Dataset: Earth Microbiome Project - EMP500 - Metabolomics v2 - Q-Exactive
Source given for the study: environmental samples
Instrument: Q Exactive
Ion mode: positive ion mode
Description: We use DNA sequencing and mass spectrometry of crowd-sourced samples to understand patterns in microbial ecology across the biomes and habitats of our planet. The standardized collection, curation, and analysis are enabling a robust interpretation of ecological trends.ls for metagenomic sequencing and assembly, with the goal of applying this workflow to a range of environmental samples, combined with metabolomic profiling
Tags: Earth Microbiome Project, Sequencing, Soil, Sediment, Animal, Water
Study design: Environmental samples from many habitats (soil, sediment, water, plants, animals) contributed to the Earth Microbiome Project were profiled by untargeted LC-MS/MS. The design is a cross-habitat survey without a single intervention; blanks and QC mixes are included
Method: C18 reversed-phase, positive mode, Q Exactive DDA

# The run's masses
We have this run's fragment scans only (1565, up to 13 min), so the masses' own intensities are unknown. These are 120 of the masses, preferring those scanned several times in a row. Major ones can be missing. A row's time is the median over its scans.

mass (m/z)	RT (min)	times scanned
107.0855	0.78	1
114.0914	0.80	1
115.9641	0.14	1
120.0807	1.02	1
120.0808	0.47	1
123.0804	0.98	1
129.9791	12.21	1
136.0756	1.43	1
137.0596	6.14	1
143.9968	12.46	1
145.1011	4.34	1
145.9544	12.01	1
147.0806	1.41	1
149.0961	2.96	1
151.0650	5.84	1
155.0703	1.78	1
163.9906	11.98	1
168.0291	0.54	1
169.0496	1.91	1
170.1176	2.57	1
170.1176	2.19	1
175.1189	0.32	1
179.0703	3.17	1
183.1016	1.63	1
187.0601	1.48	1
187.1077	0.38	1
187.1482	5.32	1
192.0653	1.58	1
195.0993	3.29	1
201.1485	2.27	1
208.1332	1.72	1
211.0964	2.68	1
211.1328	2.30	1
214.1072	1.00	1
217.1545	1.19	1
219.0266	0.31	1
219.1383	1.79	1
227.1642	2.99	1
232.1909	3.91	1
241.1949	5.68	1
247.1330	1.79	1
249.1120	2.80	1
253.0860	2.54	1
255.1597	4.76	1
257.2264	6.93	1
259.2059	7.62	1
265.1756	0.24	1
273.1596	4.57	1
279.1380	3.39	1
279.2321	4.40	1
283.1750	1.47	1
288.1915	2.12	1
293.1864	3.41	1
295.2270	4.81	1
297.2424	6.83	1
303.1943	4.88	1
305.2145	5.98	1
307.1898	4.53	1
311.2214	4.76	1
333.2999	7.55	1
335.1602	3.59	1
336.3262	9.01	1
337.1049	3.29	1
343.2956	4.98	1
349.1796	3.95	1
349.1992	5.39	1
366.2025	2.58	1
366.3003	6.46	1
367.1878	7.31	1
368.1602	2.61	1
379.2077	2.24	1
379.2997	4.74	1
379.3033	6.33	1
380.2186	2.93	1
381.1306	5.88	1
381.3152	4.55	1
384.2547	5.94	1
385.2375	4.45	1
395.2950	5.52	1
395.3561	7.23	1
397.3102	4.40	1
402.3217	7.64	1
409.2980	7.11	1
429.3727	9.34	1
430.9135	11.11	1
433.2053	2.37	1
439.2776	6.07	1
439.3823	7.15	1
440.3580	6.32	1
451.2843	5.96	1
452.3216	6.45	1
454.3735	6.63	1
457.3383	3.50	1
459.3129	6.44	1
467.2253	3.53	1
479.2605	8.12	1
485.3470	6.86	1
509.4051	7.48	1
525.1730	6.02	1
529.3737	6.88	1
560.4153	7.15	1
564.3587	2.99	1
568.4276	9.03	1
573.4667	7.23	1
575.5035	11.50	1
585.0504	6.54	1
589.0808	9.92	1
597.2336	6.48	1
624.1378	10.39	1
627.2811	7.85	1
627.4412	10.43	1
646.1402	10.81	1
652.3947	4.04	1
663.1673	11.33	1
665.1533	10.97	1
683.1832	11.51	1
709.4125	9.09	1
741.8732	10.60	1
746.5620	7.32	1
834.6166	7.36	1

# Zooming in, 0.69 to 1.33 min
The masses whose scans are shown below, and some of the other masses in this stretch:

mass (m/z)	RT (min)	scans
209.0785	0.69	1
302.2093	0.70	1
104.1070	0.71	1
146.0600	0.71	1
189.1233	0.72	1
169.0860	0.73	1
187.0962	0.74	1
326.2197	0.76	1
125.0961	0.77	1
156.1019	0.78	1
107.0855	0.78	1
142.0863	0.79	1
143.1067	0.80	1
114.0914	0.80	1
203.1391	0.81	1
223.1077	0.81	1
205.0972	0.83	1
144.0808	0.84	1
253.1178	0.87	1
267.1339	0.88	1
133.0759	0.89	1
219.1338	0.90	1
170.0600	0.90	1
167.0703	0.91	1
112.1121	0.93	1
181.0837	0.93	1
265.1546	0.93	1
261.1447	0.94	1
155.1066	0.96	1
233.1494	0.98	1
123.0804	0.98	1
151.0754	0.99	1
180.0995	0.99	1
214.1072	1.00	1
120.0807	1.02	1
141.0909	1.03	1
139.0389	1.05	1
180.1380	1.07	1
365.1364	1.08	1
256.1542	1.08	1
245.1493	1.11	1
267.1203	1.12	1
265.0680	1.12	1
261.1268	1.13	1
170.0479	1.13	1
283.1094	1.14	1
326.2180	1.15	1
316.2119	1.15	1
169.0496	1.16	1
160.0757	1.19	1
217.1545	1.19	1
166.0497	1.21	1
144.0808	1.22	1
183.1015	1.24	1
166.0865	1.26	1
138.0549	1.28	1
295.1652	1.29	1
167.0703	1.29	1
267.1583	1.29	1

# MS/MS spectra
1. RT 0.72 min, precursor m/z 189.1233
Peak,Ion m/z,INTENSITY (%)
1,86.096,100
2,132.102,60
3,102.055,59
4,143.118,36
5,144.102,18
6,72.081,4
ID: Likely formula C8H16N2O3 ([M+H]+, ion C8H17N2O3+). (p = 0.96). Class: Carboxylic acids and derivatives.
Structure candidates for C8H16N2O3 [M+H]+, most likely first:
0.14 Gly-Ile, CCC(C)C(NC(=O)CN)C(=O)O
0.07 Gly-Leu, CC(C)CC(NC(=O)CN)C(=O)O
0.79 something else
Peaks:
72.081 C4H10N+
86.096 C5H12N+
102.055 C4H8NO2+ loss of C4H9NO
132.102 C6H14NO2+ loss of C2H3NO
143.118 C7H15N2O+ loss of CH2O2
144.102 C7H14NO2+ loss of CH3NO

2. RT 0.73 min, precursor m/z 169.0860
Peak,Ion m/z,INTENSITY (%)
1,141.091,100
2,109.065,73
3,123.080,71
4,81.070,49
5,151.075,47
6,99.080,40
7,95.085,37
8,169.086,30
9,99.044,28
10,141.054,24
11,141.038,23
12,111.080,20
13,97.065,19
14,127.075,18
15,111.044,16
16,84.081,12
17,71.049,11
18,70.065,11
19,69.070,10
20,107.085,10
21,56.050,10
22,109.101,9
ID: The ion is best explained as C9H13O3+.
Peaks:
69.070 C5H9+
71.049 C4H7O+ loss of C5H6O2
81.070 C6H9+ loss of C3H4O3
95.085 C7H11+ loss of C2H2O3
97.065 C6H9O+ loss of C3H4O2
99.044 C5H7O2+ loss of C4H6O
99.080 C6H11O+ loss of C3H2O2
107.085 C8H11+ loss of CH2O3
109.065 C7H9O+ loss of C2H4O2
111.044 C6H7O2+ loss of C3H6O
111.080 C7H11O+ loss of C2H2O2
123.080 C8H11O+ loss of CH2O2
127.075 C7H11O2+ loss of C2H2O
141.054 C7H9O3+ loss of C2H4
141.091 C8H13O2+ loss of CO
151.075 C9H11O2+ loss of H2O
169.086 C9H13O3+ (precursor)

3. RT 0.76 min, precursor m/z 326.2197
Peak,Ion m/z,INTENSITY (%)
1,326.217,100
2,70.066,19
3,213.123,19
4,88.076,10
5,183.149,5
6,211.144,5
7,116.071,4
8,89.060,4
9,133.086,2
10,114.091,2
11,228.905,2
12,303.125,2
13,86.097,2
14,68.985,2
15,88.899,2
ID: By mass alone: 133.086 C6H13O3+, 116.071 C5H10NO2+, 89.060 C4H9O2+, 88.076 C4H10NO+, 86.097 C5H12N+, 70.066 C4H8N+. Often a marker: 89.060 (polyethylene glycol unit), 70.066 (proline immonium); isomers are possible. Formula: undetermined. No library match.

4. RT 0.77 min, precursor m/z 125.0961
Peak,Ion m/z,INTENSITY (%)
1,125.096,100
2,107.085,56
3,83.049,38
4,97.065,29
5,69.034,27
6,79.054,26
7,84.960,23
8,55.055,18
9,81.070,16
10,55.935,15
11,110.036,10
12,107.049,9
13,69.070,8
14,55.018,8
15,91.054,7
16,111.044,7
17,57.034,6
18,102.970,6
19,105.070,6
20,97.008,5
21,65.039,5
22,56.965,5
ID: Composition C8H13O+; not identified further. (p = 1.00).
Peaks:
55.018 C3H3O+ loss of C5H10
55.055 C4H7+ loss of C4H6O
57.034 C3H5O+ loss of C5H8
65.039 C5H5+ loss of C3H8O
69.034 C4H5O+ loss of C4H8
69.070 C5H9+ loss of C3H4O
79.054 C6H7+ loss of C2H6O
81.070 C6H9+ loss of C2H4O
83.049 C5H7O+ loss of C3H6
91.054 C7H7+
97.065 C6H9O+ loss of C2H4
107.085 C8H11+ loss of H2O
125.096 C8H13O+ (precursor)

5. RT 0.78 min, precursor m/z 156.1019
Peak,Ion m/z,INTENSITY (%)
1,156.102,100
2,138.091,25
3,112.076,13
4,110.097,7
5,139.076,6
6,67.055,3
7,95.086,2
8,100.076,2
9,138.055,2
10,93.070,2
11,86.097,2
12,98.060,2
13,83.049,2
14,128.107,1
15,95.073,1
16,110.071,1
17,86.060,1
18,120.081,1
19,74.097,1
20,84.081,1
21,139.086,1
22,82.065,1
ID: Composition C8H14NO2+; not identified further. (p = 0.99).
Peaks:
67.055 C5H7+ loss of C3H7NO2
74.097 C4H12N+ loss of C4H2O2
82.065 C5H8N+ loss of C3H6O2
83.049 C5H7O+ loss of C3H7NO
84.081 C5H10N+ loss of C3H4O2
86.060 C4H8NO+ loss of C4H6O
86.097 C5H12N+ loss of C3H2O2
93.070 C7H9+ loss of CH5NO2
95.086 C7H11+ loss of CH3NO2
98.060 C5H8NO+ loss of C3H6O
100.076 C5H10NO+ loss of C3H4O
110.097 C7H12N+ loss of CH2O2
112.076 C6H10NO+ loss of C2H4O
120.081 C8H10N+ loss of 2 H2O
128.107 C7H14NO+ loss of CO
138.091 C8H12NO+ loss of H2O
139.076 C8H11O2+ loss of NH3
156.102 C8H14NO2+ (precursor)

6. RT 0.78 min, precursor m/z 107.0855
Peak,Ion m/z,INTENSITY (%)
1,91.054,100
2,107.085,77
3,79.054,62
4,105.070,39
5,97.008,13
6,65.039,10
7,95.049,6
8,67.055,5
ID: Composition C8H11+; not identified further. (p = 1.00).
Peaks:
65.039 C5H5+ loss of C3H6
67.055 C5H7+ loss of C3H4
79.054 C6H7+ loss of C2H4
91.054 C7H7+ loss of CH4
107.085 C8H11+ (precursor)

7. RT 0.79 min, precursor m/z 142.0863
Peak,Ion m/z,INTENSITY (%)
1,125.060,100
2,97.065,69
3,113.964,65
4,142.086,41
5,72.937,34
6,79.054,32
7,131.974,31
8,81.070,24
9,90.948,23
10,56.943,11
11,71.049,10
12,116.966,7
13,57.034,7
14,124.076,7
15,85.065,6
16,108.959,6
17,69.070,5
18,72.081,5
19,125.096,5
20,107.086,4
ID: Composition C7H12NO2+; not identified further. (p = 0.98).
Peaks:
57.034 C3H5O+ loss of C4H7NO
69.070 C5H9+ loss of C2H3NO2
71.049 C4H7O+ loss of C3H5NO
72.081 C4H10N+ loss of C3H2O2
79.054 C6H7+ loss of CH5NO2
81.070 C6H9+ loss of CH3NO2
85.065 C5H9O+ loss of C2H3NO
97.065 C6H9O+ loss of CH3NO
124.076 C7H10NO+ loss of H2O
125.060 C7H9O2+ loss of NH3
142.086 C7H12NO2+ (precursor)

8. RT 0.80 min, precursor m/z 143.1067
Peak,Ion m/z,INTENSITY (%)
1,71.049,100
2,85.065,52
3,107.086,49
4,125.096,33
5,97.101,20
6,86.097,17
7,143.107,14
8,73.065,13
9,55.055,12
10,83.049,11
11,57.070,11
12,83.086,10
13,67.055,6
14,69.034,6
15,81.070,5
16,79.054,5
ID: Formula only (level 4): C8H14O2, [M+H]+.
Peaks:
55.055 C4H7+ loss of C4H8O2
57.070 C4H9+ loss of C4H6O2
67.055 C5H7+ loss of C3H8O2
69.034 C4H5O+ loss of C4H10O
71.049 C4H7O+ loss of C4H8O
73.065 C4H9O+ loss of C4H6O
79.054 C6H7+
81.070 C6H9+ loss of C2H6O2
83.049 C5H7O+ loss of C3H8O
83.086 C6H11+ loss of C2H4O2
85.065 C5H9O+ loss of C3H6O
97.101 C7H13+ loss of CH2O2
107.086 C8H11+ loss of 2 H2O
125.096 C8H13O+ loss of H2O
143.107 C8H15O2+ (precursor)

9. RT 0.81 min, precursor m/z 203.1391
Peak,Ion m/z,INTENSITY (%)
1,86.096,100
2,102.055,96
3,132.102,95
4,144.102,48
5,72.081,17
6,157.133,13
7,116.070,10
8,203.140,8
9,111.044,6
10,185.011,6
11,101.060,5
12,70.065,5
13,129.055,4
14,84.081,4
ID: Likely formula C9H18N2O3 ([M+H]+, ion C9H19N2O3+). (p = 0.94).
Structure candidates for C9H18N2O3 [M+H]+, most likely first:
0.15 Ala-Ile, CCC(C)C(NC(=O)C(C)N)C(=O)O
0.08 Ala-Leu, CC(C)CC(NC(=O)C(C)N)C(=O)O
0.77 something else
Peaks:
70.065 C4H8N+
72.081 C4H10N+
84.081 C5H10N+
86.096 C5H12N+
101.060 C5H9O2+
102.055 C4H8NO2+
111.044 C6H7O2+
116.070 C5H10NO2+ loss of C4H9NO
129.055 C6H9O3+ loss of C3H10N2
132.102 C6H14NO2+ loss of C3H5NO
144.102 C7H14NO2+ loss of C2H5NO
157.133 C8H17N2O+ loss of CH2O2
203.140 C9H19N2O3+ (precursor)

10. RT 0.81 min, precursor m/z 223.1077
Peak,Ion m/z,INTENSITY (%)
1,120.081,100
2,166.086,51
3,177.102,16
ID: Putatively Glycyl-L-phenylalanine (C11H14N2O3, [M+H]+): NCC(=O)NC(Cc1ccccc1)C(=O)O.
Peaks:
120.081 C8H10N+ phenylalanine immonium
166.086 C9H12NO2+ (piece *NC(Cc1ccccc1)C(=O)O)
177.102 C10H13N2O+ loss of CH2O2

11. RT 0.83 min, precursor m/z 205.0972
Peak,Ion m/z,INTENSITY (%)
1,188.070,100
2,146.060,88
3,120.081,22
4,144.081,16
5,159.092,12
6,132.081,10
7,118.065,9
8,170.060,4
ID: Putatively Tryptophan (C11H12N2O2, [M+H]+): NC(Cc1c[nH]c2ccccc12)C(=O)O Alternative with the same formula: O=C(O)CNCc1c[nH]c2ccccc12.
Peaks:
118.065 C8H8N+ loss of C3H5NO2
132.081 C9H10N+ loss of C2H3NO2
144.081 C10H10N+ loss of CH3NO2
146.060 C9H8NO+ loss of C2H5NO
159.092 C10H11N2+ loss of CH2O2
170.060 C11H8NO+ loss of H2O + NH3
188.070 C11H10NO2+ loss of NH3

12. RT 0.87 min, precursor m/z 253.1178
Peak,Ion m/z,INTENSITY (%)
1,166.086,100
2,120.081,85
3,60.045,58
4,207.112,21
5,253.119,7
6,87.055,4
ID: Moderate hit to Ser-phe, NC(CO)C(=O)NC(Cc1ccccc1)C(=O)O; C12H16N2O4 as [M+H]+. The formula is firmer than the structure.
Peaks:
60.045 C2H6NO+
87.055 C3H7N2O+
120.081 C8H10N+
166.086 C9H12NO2+ loss of C3H5NO2
207.112 C11H15N2O2+ loss of CH2O2
253.119 C12H17N2O4+ (precursor)

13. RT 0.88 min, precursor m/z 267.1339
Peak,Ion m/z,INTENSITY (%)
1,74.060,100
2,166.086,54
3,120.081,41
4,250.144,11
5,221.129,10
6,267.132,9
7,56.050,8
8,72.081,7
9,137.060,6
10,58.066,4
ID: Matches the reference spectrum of H-Thr-Phe-OH. Formula C13H18N2O4, ion [M+H]+, structure CC(O)C(N)C(=O)NC(Cc1ccccc1)C(=O)O. Regioisomers cannot be ruled out by MS2.
Peaks:
56.050 C3H6N+
58.066 C3H8N+
72.081 C4H10N+
74.060 C3H8NO+
120.081 C8H10N+ phenylalanine immonium
137.060 C8H9O2+
166.086 C9H12NO2+ (piece *NC(Cc1ccccc1)C(=O)O)
221.129 C12H17N2O2+ loss of CH2O2
267.132 C13H19N2O4+ (precursor)

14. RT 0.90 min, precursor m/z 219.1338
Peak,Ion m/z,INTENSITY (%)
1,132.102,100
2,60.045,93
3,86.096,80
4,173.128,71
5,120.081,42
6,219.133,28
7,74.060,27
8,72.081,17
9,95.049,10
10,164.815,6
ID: Likely formula C9H18N2O4 ([M+H]+, ion C9H19N2O4+). (p = 0.97). Class: Carboxylic acids and derivatives.
Peaks:
60.045 C2H6NO+
72.081 C4H10N+
74.060 C3H8NO+
86.096 C5H12N+
95.049 C6H7O+
120.081 C8H10N+
132.102 C6H14NO2+ loss of C3H5NO2
173.128 C8H17N2O2+ loss of CH2O2
219.133 C9H19N2O4+ (precursor)

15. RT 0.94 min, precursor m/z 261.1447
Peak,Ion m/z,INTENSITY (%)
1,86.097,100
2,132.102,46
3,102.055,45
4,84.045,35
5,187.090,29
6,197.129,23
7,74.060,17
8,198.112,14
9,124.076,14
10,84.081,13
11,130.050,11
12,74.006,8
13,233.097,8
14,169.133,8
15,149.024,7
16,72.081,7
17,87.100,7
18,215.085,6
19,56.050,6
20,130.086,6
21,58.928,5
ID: Likely formula C11H20N2O5 ([M+H]+, ion C11H21N2O5+). (p = 0.92).
Structure candidates for C11H20N2O5 [M+H]+, most likely first:
0.34 Glu-Leu, CC(C)CC(NC(=O)C(N)CCC(=O)O)C(=O)O
0.66 something else
Peaks:
56.050 C3H6N+
72.081 C4H10N+
74.060 C3H8NO+
84.045 C4H6NO+
84.081 C5H10N+
86.097 C5H12N+
102.055 C4H8NO2+
124.076 C7H10NO+
130.050 C5H8NO3+
130.086 C6H12NO2+
132.102 C6H14NO2+
169.133 C9H17N2O+ loss of C2H4O4
197.129 C10H17N2O2+ loss of CH2O2 + H2O
198.112 C10H16NO3+ loss of CH5NO2

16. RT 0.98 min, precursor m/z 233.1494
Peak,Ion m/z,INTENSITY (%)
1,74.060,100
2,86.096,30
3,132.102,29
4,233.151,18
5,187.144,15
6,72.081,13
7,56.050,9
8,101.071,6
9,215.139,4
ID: Likely formula C10H20N2O4 ([M+H]+, ion C10H21N2O4+). (p = 0.98).
Peaks:
56.050 C3H6N+
72.081 C4H10N+
74.060 C3H8NO+
86.096 C5H12N+
101.071 C4H9N2O+
132.102 C6H14NO2+
187.144 C9H19N2O2+ loss of CH2O2
215.139 C10H19N2O3+ loss of H2O
233.151 C10H21N2O4+ (precursor)

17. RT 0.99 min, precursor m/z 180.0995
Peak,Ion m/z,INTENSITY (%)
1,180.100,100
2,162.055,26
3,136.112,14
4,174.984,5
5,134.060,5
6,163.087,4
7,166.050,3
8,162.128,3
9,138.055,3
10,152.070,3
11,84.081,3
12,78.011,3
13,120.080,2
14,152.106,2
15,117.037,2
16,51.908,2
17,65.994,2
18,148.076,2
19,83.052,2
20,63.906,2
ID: Ion formula probably C8H15NNaO2+. This ion alone may not settle the call.

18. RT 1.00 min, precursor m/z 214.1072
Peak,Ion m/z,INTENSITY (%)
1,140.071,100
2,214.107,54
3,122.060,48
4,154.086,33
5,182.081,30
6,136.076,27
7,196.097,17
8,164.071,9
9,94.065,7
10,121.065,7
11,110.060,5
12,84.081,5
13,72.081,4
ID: Likely formula C10H15NO4 ([M+H]+, ion C10H16NO4+). (p = 0.88).
Peaks:
72.081 C4H10N+
84.081 C5H10N+
94.065 C6H8N+
110.060 C6H8NO+
121.065 C8H9O+ loss of C2H7NO3
122.060 C7H8NO+ loss of C3H8O3
136.076 C8H10NO+ loss of C2H6O3
140.071 C7H10NO2+ loss of C3H6O2
154.086 C8H12NO2+ loss of C2H4O2
164.071 C9H10NO2+
182.081 C9H12NO3+ loss of CH4O
196.097 C10H14NO3+ loss of H2O
214.107 C10H16NO4+ (precursor)

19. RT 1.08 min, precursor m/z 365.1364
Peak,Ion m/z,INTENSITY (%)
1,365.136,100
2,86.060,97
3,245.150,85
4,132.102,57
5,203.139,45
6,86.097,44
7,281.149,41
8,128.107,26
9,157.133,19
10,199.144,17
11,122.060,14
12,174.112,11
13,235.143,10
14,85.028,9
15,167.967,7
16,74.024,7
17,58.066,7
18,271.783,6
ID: By mass alone: 174.112 C8H16NO3+, 157.133 C8H17N2O+, 132.102 C6H14NO2+, 128.107 C7H14NO+, 122.060 C7H8NO+, 86.097 C5H12N+, 86.060 C4H8NO+, 85.028 C4H5O2+, 74.024 C2H4NO2+. Often a marker: 86.097 (leucine or isoleucine immonium); isomers are possible. Formula: undetermined. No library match.

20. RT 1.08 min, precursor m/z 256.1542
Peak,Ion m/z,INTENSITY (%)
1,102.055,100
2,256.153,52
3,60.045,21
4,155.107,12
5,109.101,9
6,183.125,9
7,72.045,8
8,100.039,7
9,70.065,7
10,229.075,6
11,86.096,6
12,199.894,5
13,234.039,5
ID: Composition C13H22NO4+; not identified further. (p = 1.00). Class: Carboxylic acids and derivatives.
Peaks:
60.045 C2H6NO+
70.065 C4H8N+
72.045 C3H6NO+
86.096 C5H12N+
100.039 C4H6NO2+
102.055 C4H8NO2+
109.101 C8H13+
155.107 C9H15O2+
256.153 C13H22NO4+ (precursor)

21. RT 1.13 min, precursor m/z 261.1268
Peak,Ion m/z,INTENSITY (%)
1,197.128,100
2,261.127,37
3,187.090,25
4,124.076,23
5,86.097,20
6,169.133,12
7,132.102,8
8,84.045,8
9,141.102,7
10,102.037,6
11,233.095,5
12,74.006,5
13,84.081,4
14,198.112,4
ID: Composition C11H21N2O3S+; not identified further. (p = 0.96). Class: Carboxylic acids and derivatives.
Peaks:
74.006 C2H4NS+
84.045 C4H6NO+
84.081 C5H10N+
86.097 C5H12N+
102.037 C4H8NS+
124.076 C7H10NO+
132.102 C6H14NO2+
141.102 C7H13N2O+
169.133 C9H17N2O+ loss of C2H4O2S
187.090 C8H15N2OS+ loss of C3H6O2
197.128 C10H17N2O2+ loss of CH4OS
198.112 C10H16NO3+ loss of CH5NS
233.095 C9H17N2O3S+ loss of C2H4
261.127 C11H21N2O3S+ (precursor)

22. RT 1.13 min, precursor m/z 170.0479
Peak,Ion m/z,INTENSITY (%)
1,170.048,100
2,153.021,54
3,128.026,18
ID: Likely formula C7H8ClN3 ([M+H]+, ion C7H9ClN3+). (p = 0.99).
Structure candidates for C7H8ClN3 [M+H]+, most likely first:
0.46 4-chlorophenylguanidine, N=C(N)Nc1ccc(Cl)cc1
0.03 2-(2-chlorophenyl)guanidine, NC(N)=Nc1ccccc1Cl
0.51 something else
Peaks:
128.026 C6H7ClN+ loss of CH2N2
153.021 C7H6ClN2+ loss of NH3
170.048 C7H9ClN3+ (precursor)

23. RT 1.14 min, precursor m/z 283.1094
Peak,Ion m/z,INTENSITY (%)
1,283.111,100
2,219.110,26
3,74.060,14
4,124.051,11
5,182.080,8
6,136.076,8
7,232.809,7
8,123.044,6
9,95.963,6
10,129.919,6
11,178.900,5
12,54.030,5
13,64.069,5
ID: Composition C11H20N2NaO3S+; not identified further. This ion alone may not settle the call. (p = 0.92).
Peaks:
74.060 C3H8NO+
123.044 C7H7O2+
136.076 C8H10NO+
182.080 C9H12NO3+
219.110 C10H16N2NaO2+ loss of CH4OS
283.111 C11H20N2NaO3S+ (precursor)

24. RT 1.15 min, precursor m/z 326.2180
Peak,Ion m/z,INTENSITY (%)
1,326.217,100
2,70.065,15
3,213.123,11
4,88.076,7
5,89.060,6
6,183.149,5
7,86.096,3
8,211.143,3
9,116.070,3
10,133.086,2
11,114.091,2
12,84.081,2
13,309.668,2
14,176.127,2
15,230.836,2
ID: By mass alone: 133.086 C6H13O3+, 116.070 C5H10NO2+, 114.091 C6H12NO+, 89.060 C4H9O2+, 88.076 C4H10NO+, 86.096 C5H12N+, 84.081 C5H10N+, 70.065 C4H8N+. Often a marker: 89.060 (polyethylene glycol unit), 86.096 (leucine or isoleucine immonium), 70.065 (proline immonium); isomers are possible. Formula: undetermined. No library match.

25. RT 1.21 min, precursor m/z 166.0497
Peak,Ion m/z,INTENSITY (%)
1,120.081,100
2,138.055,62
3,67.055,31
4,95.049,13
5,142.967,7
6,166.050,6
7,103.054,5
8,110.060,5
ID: Composition C8H8NO3+; not identified further. (p = 0.99).
Peaks:
67.055 C5H7+ loss of C3HNO3
95.049 C6H7O+ loss of C2HNO2
110.060 C6H8NO+ loss of C2O2
138.055 C7H8NO2+ loss of CO
166.050 C8H8NO3+ (precursor)

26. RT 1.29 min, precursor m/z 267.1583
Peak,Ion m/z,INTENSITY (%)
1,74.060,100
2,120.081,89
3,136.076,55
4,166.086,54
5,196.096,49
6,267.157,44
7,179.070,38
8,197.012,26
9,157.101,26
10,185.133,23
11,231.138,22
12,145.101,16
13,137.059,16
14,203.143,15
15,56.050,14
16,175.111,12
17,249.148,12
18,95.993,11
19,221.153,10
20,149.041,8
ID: Losses from the precursor: H2O to 249.148, CH2O2 to 221.153, CH2O2 + H2O to 203.143. By mass alone: 120.081 C8H10N+, 74.060 C3H8NO+, 56.050 C3H6N+. Often a marker: 120.081 (phenylalanine immonium); isomers are possible. Formula: undetermined. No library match.

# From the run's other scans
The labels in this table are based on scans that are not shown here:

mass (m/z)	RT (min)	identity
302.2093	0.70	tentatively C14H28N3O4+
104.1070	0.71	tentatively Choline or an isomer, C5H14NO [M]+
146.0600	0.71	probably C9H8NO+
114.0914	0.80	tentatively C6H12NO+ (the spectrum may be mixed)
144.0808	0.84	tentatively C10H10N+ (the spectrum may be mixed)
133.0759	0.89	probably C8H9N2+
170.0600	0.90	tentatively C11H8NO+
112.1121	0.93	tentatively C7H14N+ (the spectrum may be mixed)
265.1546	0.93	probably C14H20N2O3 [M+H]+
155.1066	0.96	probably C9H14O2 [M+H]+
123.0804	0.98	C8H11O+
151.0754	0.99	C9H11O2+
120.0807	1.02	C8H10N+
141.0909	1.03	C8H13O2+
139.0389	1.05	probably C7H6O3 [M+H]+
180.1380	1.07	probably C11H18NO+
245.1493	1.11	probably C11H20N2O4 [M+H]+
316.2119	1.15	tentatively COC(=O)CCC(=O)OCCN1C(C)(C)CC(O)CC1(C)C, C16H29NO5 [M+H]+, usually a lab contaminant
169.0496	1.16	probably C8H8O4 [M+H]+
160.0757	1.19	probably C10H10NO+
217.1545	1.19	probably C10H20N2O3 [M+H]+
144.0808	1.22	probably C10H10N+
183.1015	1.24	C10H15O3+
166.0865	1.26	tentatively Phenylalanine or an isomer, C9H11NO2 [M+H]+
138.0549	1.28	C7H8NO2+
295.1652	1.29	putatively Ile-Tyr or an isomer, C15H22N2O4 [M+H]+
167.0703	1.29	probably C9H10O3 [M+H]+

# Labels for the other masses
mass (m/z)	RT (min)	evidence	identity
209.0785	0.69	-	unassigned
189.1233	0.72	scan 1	probably C8H16N2O3 [M+H]+
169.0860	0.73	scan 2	C9H13O3+
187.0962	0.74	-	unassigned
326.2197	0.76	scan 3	unassigned
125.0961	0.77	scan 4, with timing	probably [M+H-H2O]+ of the molecule that gives 143.1067 (C8H14O2)
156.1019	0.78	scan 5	C8H14NO2+
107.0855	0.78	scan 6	C8H11+
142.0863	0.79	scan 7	C7H12NO2+
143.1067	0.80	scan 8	probably C8H14O2 [M+H]+
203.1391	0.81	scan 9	probably C9H18N2O3 [M+H]+
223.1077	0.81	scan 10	putatively Glycyl-L-phenylalanine, C11H14N2O3 [M+H]+
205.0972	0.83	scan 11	putatively Tryptophan or an isomer, C11H12N2O2 [M+H]+
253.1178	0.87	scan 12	tentatively Ser-phe or an isomer, C12H16N2O4 [M+H]+
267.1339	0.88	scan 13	putatively H-Thr-Phe-OH, C13H18N2O4 [M+H]+
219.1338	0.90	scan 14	probably C9H18N2O4 [M+H]+
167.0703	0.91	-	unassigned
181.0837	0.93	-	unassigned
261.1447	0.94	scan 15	probably C11H20N2O5 [M+H]+
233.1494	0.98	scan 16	probably C10H20N2O4 [M+H]+
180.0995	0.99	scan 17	tentatively C8H15NNaO2+
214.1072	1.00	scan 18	probably C10H15NO4 [M+H]+
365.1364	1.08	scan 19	unassigned
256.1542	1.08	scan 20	C13H22NO4+
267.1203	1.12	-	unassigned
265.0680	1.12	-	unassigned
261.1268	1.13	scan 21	C11H21N2O3S+
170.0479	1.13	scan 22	probably C7H8ClN3 [M+H]+
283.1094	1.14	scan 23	probably C11H20N2NaO3S+
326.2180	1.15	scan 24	unassigned
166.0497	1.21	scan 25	C8H8NO3+
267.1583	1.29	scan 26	unassigned

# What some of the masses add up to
- At 0.80 min, 2 masses probably come from one molecule, C8H14O2: 143.1067 [M+H]+ and 125.0961 [M+H-H2O]+.